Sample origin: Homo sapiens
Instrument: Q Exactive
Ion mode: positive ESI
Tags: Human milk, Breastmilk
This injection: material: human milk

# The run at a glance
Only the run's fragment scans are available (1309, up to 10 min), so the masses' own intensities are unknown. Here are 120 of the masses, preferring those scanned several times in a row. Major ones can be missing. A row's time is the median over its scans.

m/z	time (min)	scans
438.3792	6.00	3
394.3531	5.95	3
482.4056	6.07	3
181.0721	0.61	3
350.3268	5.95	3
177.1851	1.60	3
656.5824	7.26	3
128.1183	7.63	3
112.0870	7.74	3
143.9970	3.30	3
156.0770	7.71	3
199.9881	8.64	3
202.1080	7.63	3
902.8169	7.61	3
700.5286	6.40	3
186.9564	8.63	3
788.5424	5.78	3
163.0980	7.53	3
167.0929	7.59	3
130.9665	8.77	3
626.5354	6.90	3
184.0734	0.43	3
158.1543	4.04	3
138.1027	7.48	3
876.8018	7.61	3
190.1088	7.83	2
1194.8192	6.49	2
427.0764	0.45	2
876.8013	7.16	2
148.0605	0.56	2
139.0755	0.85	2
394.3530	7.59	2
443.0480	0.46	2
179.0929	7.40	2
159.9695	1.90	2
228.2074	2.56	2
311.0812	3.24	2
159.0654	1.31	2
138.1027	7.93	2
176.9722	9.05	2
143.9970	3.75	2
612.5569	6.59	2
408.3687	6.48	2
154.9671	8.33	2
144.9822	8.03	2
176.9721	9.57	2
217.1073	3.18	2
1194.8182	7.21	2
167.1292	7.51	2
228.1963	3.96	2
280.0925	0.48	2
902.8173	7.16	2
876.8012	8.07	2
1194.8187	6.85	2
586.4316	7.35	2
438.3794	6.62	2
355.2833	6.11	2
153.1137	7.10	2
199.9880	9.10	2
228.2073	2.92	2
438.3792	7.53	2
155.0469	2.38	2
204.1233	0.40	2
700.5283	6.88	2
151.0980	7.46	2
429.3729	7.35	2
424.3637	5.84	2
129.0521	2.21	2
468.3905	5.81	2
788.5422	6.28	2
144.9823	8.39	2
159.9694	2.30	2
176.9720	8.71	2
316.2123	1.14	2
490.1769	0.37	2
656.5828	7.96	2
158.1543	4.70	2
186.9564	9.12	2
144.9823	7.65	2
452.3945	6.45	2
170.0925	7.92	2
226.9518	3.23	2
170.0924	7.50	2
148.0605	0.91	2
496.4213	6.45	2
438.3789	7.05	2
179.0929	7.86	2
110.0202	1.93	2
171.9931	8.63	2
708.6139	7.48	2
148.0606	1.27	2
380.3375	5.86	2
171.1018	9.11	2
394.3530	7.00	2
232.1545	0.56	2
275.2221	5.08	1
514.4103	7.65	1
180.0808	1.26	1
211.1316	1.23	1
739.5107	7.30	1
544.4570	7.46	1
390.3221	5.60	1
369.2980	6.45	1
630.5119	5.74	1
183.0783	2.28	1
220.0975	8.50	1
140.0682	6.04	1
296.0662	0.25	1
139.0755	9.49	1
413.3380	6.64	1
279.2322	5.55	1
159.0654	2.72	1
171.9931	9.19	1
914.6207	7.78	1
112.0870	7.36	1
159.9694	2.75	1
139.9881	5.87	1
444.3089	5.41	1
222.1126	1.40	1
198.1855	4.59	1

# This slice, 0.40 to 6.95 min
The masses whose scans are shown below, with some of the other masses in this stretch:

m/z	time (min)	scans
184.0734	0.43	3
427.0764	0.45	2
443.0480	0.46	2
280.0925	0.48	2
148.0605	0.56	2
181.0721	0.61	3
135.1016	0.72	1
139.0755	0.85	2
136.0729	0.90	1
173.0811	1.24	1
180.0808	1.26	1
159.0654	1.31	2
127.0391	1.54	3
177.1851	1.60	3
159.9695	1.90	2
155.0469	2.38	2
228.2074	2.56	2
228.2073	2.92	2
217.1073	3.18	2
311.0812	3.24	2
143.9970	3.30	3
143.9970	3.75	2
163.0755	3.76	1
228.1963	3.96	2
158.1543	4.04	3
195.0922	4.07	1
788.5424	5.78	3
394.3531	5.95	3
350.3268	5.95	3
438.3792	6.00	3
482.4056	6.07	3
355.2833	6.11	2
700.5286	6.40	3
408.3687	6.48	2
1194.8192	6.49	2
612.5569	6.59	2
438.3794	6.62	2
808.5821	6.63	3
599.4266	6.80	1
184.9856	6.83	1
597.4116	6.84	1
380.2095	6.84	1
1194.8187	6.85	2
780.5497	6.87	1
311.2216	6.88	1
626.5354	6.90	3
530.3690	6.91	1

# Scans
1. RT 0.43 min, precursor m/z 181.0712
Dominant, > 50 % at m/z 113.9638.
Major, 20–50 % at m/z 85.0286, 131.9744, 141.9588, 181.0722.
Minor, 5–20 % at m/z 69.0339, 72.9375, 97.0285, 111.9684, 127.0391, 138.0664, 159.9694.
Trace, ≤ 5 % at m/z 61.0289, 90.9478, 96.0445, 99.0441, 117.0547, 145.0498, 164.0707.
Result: Ion formula probably C7H9N4O2+. Much of the strong signal is not assigned to this ion.

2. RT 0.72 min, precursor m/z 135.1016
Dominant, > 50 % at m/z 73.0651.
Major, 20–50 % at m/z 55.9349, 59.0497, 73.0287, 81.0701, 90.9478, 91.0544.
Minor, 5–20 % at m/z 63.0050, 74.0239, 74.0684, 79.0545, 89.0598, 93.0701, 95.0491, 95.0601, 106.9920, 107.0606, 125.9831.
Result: [M+H]+ of C6H14O3, probably 2-(2-Ethoxyethoxy)ethanol, CCOCCOCCO.
Assigned peaks:
- m/z 89.0598 C4H9O2+ loss of C2H6O
- m/z 81.0701 C6H9+ loss of 3 H2O
- m/z 73.0651 C4H9O+ (*CCOCC)
- m/z 73.0287 C3H5O2+
- m/z 59.0497 C3H7O+ loss of C3H8O2
Ranked candidates for C6H14O3 [M+H]+:
- 2-(2-Ethoxyethoxy)ethanol, CCOCCOCCO 0.75
- none of these 0.25

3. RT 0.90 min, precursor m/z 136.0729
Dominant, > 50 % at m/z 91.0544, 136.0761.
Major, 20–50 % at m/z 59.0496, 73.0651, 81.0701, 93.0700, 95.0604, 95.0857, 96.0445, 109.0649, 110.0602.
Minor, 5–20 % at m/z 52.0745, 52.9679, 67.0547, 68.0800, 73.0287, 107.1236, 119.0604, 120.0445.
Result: Ion formula probably C8H10NO+.
Assigned peaks:
- m/z 136.0761 C8H10NO+ precursor
- m/z 120.0445 C7H6NO+ loss of CH4
- m/z 110.0602 C6H8NO+ loss of C2H2
- m/z 109.0649 C7H9O+ loss of HCN
- m/z 96.0445 C5H6NO+ loss of C3H4
- m/z 93.0700 C7H9+ loss of HNCO
- m/z 91.0544 C7H7+ loss of CH3NO
- m/z 81.0701 C6H9+ loss of C2HNO
- m/z 67.0547 C5H7+ loss of C3H3NO
- m/z 59.0496 C3H7O+ loss of C5H3N

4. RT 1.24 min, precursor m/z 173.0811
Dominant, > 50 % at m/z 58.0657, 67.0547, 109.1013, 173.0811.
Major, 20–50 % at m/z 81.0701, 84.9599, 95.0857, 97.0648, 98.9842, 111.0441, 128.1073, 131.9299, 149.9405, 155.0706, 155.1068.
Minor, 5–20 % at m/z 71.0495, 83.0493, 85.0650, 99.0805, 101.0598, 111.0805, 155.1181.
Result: Composition C8H13O4+; not identified further. Possibly formed in the source.

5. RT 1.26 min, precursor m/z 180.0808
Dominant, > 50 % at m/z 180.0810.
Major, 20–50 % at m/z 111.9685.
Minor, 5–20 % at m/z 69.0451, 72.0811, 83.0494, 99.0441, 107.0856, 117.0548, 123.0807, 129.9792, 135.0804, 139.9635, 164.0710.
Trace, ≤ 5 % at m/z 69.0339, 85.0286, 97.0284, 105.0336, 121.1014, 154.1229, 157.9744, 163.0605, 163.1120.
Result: Fragments with one fitting formula: 72.0811 C4H10N+.

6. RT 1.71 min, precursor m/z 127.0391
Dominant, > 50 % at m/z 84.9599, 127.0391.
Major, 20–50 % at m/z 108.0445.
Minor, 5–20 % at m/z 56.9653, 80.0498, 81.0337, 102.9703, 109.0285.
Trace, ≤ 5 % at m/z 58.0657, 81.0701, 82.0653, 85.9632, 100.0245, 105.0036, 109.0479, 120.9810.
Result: Composition C6H7O3+; not identified further.

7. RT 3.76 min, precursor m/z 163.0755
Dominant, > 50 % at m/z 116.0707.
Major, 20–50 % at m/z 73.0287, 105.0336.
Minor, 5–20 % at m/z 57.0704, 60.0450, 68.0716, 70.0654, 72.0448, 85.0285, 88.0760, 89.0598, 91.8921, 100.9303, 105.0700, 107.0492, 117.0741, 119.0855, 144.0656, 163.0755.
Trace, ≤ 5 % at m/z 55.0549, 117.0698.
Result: Composition C10H11O2+; not identified further. Much of the strong signal is not assigned to this ion.

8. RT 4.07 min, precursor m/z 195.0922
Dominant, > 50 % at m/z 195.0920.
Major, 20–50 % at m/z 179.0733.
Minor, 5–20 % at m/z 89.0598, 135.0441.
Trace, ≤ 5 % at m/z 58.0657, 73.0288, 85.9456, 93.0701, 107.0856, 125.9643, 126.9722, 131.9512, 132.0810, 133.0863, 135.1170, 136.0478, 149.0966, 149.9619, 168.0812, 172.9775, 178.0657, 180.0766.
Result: Ion formula probably C13H11N2+.

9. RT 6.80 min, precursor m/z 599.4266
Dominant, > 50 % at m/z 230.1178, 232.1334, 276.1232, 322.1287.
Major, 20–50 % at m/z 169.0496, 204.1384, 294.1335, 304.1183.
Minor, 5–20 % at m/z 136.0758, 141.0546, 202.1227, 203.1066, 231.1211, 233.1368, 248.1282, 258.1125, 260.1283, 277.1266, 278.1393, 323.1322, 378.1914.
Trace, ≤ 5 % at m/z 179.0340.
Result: Fragments with one fitting formula: 169.0496 C8H9O4+, 141.0546 C7H9O3+, 136.0758 C8H10NO+.

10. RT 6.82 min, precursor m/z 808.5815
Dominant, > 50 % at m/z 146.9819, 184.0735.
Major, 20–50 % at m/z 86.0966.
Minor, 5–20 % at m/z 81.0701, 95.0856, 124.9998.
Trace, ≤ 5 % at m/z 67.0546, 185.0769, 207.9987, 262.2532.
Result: Ion formula probably C44H84NNaO8P+.
Assigned peaks:
- m/z 207.9987 C3H8NNaO6P+
- m/z 146.9819 C2H5NaO4P+
- m/z 95.0856 C7H11+
- m/z 86.0966 C5H12N+
- m/z 81.0701 C6H9+
- m/z 67.0546 C5H7+

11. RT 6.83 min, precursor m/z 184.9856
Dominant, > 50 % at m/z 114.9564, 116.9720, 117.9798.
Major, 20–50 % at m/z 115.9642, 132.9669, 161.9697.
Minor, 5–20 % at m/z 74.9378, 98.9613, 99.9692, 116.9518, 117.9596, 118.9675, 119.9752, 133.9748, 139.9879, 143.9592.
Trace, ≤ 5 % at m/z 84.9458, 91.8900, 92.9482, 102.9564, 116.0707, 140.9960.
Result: Likely inorganic or metal-containing ion.

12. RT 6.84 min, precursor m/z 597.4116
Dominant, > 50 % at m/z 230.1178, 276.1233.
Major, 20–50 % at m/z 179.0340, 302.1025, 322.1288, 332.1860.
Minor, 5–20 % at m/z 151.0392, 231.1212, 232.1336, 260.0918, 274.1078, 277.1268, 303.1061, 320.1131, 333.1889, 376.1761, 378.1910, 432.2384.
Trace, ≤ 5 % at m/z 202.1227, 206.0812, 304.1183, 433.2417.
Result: Ion formula probably C35H58NaO6+. This ion alone may not settle the call. Much of the strong signal is not assigned to this ion.

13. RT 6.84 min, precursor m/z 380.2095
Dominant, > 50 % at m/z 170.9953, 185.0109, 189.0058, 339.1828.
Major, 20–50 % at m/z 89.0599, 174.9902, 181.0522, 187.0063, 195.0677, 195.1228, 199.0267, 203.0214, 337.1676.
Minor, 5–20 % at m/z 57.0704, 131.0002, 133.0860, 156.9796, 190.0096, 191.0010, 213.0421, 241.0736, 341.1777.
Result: Likely metal adduct ion. A better scan would help confirm this.

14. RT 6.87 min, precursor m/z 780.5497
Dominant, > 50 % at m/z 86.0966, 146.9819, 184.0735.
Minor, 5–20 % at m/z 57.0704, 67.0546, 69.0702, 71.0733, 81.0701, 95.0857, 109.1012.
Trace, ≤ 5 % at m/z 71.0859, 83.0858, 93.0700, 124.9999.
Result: C42H80NNaO8P+; most likely C42H80NO8P as [M+Na]+. No structure assigned. A better scan would help confirm this.
Assigned peaks:
- m/z 146.9819 C2H5NaO4P+
- m/z 109.1012 C8H13+
- m/z 95.0857 C7H11+
- m/z 86.0966 C5H12N+
- m/z 81.0701 C6H9+
- m/z 69.0702 C5H9+
- m/z 67.0546 C5H7+
- m/z 57.0704 C4H9+

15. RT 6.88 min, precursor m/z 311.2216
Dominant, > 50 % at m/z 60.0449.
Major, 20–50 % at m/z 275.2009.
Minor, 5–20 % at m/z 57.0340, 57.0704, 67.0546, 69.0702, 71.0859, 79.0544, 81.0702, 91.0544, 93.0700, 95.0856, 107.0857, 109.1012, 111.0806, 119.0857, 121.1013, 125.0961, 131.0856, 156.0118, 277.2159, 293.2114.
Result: Composition C18H31O4+; not identified further.
Assigned peaks:
- m/z 293.2114 C18H29O3+ loss of H2O
- m/z 275.2009 C18H27O2+ loss of 2 H2O
- m/z 131.0856 C10H11+
- m/z 125.0961 C8H13O+
- m/z 121.1013 C9H13+
- m/z 119.0857 C9H11+
- m/z 111.0806 C7H11O+
- m/z 109.1012 C8H13+
- m/z 107.0857 C8H11+
- m/z 95.0856 C7H11+
- m/z 93.0700 C7H9+
- m/z 91.0544 C7H7+
- m/z 81.0702 C6H9+
- m/z 79.0544 C6H7+
- m/z 71.0859 C5H11+
- m/z 69.0702 C5H9+
- m/z 67.0546 C5H7+
- m/z 57.0704 C4H9+
- m/z 57.0340 C3H5O+

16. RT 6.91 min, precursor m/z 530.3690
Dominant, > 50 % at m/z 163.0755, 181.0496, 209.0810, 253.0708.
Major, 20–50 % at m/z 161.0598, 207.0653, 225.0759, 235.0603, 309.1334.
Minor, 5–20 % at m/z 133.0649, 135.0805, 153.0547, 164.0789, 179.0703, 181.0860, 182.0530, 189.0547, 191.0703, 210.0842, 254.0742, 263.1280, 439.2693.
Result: C28H52NO8+; most likely C28H48O8 as [M+NH4]+. No structure assigned.
Assigned peaks:
- m/z 263.1280 C15H19O4+
- m/z 253.0708 C12H13O6+
- m/z 235.0603 C12H11O5+
- m/z 225.0759 C11H13O5+
- m/z 209.0810 C11H13O4+
- m/z 207.0653 C11H11O4+
- m/z 191.0703 C11H11O3+
- m/z 189.0547 C11H9O3+
- m/z 181.0860 C10H13O3+
- m/z 181.0496 C9H9O4+
- m/z 179.0703 C10H11O3+
- m/z 163.0755 C10H11O2+
- m/z 161.0598 C10H9O2+
- m/z 153.0547 C8H9O3+
- m/z 135.0805 C9H11O+
- m/z 133.0649 C9H9O+

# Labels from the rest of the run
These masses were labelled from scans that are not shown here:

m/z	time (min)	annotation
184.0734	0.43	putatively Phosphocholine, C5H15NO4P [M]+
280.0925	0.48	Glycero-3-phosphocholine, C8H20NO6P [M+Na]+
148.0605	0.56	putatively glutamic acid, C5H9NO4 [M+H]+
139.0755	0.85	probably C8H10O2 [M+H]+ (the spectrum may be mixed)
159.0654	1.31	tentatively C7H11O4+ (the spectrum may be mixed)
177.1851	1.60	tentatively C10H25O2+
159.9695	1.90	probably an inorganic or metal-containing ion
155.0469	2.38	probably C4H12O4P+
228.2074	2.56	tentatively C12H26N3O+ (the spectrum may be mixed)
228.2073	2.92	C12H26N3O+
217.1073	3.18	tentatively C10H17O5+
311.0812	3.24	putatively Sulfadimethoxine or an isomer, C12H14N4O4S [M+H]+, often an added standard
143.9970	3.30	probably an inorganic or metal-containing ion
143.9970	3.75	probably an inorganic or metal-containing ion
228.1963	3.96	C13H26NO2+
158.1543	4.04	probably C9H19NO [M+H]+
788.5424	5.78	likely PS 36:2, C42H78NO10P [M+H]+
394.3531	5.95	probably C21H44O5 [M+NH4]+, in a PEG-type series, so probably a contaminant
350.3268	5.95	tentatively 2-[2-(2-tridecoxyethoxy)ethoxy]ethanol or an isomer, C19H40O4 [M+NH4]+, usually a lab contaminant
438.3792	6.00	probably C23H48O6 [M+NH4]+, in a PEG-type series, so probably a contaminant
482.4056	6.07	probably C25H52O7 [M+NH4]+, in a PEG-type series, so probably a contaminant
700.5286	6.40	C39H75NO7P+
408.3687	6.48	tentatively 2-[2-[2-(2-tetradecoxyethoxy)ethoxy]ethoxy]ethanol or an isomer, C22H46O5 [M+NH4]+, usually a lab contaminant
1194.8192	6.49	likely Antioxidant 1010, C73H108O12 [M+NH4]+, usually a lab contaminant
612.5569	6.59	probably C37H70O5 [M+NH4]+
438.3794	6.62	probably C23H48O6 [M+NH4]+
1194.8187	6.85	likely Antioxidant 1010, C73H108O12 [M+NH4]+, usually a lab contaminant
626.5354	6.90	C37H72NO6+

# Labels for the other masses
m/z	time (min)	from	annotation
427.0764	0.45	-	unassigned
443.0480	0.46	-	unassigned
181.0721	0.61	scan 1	tentatively C7H9N4O2+ (the spectrum may be mixed)
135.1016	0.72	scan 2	likely 2-(2-Ethoxyethoxy)ethanol, C6H14O3 [M+H]+, usually a lab contaminant
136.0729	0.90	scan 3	tentatively C8H10NO+
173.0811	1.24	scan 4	probably C8H13O4+
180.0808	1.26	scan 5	unassigned
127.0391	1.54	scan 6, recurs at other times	probably C6H7O3+ (perhaps background, or a peak's tail)
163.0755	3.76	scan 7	probably C10H11O2+ (the spectrum may be mixed)
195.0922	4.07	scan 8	tentatively C13H11N2+
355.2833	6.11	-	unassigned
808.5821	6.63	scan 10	tentatively C44H84NNaO8P+
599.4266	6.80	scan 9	unassigned
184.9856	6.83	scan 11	probably an inorganic or metal-containing ion
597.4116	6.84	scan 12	tentatively C35H58NaO6+ (the spectrum may be mixed)
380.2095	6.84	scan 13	probably a metal adduct ion
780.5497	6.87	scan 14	probably C42H80NO8P [M+Na]+
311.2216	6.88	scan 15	C18H31O4+
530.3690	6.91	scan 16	probably C28H48O8 [M+NH4]+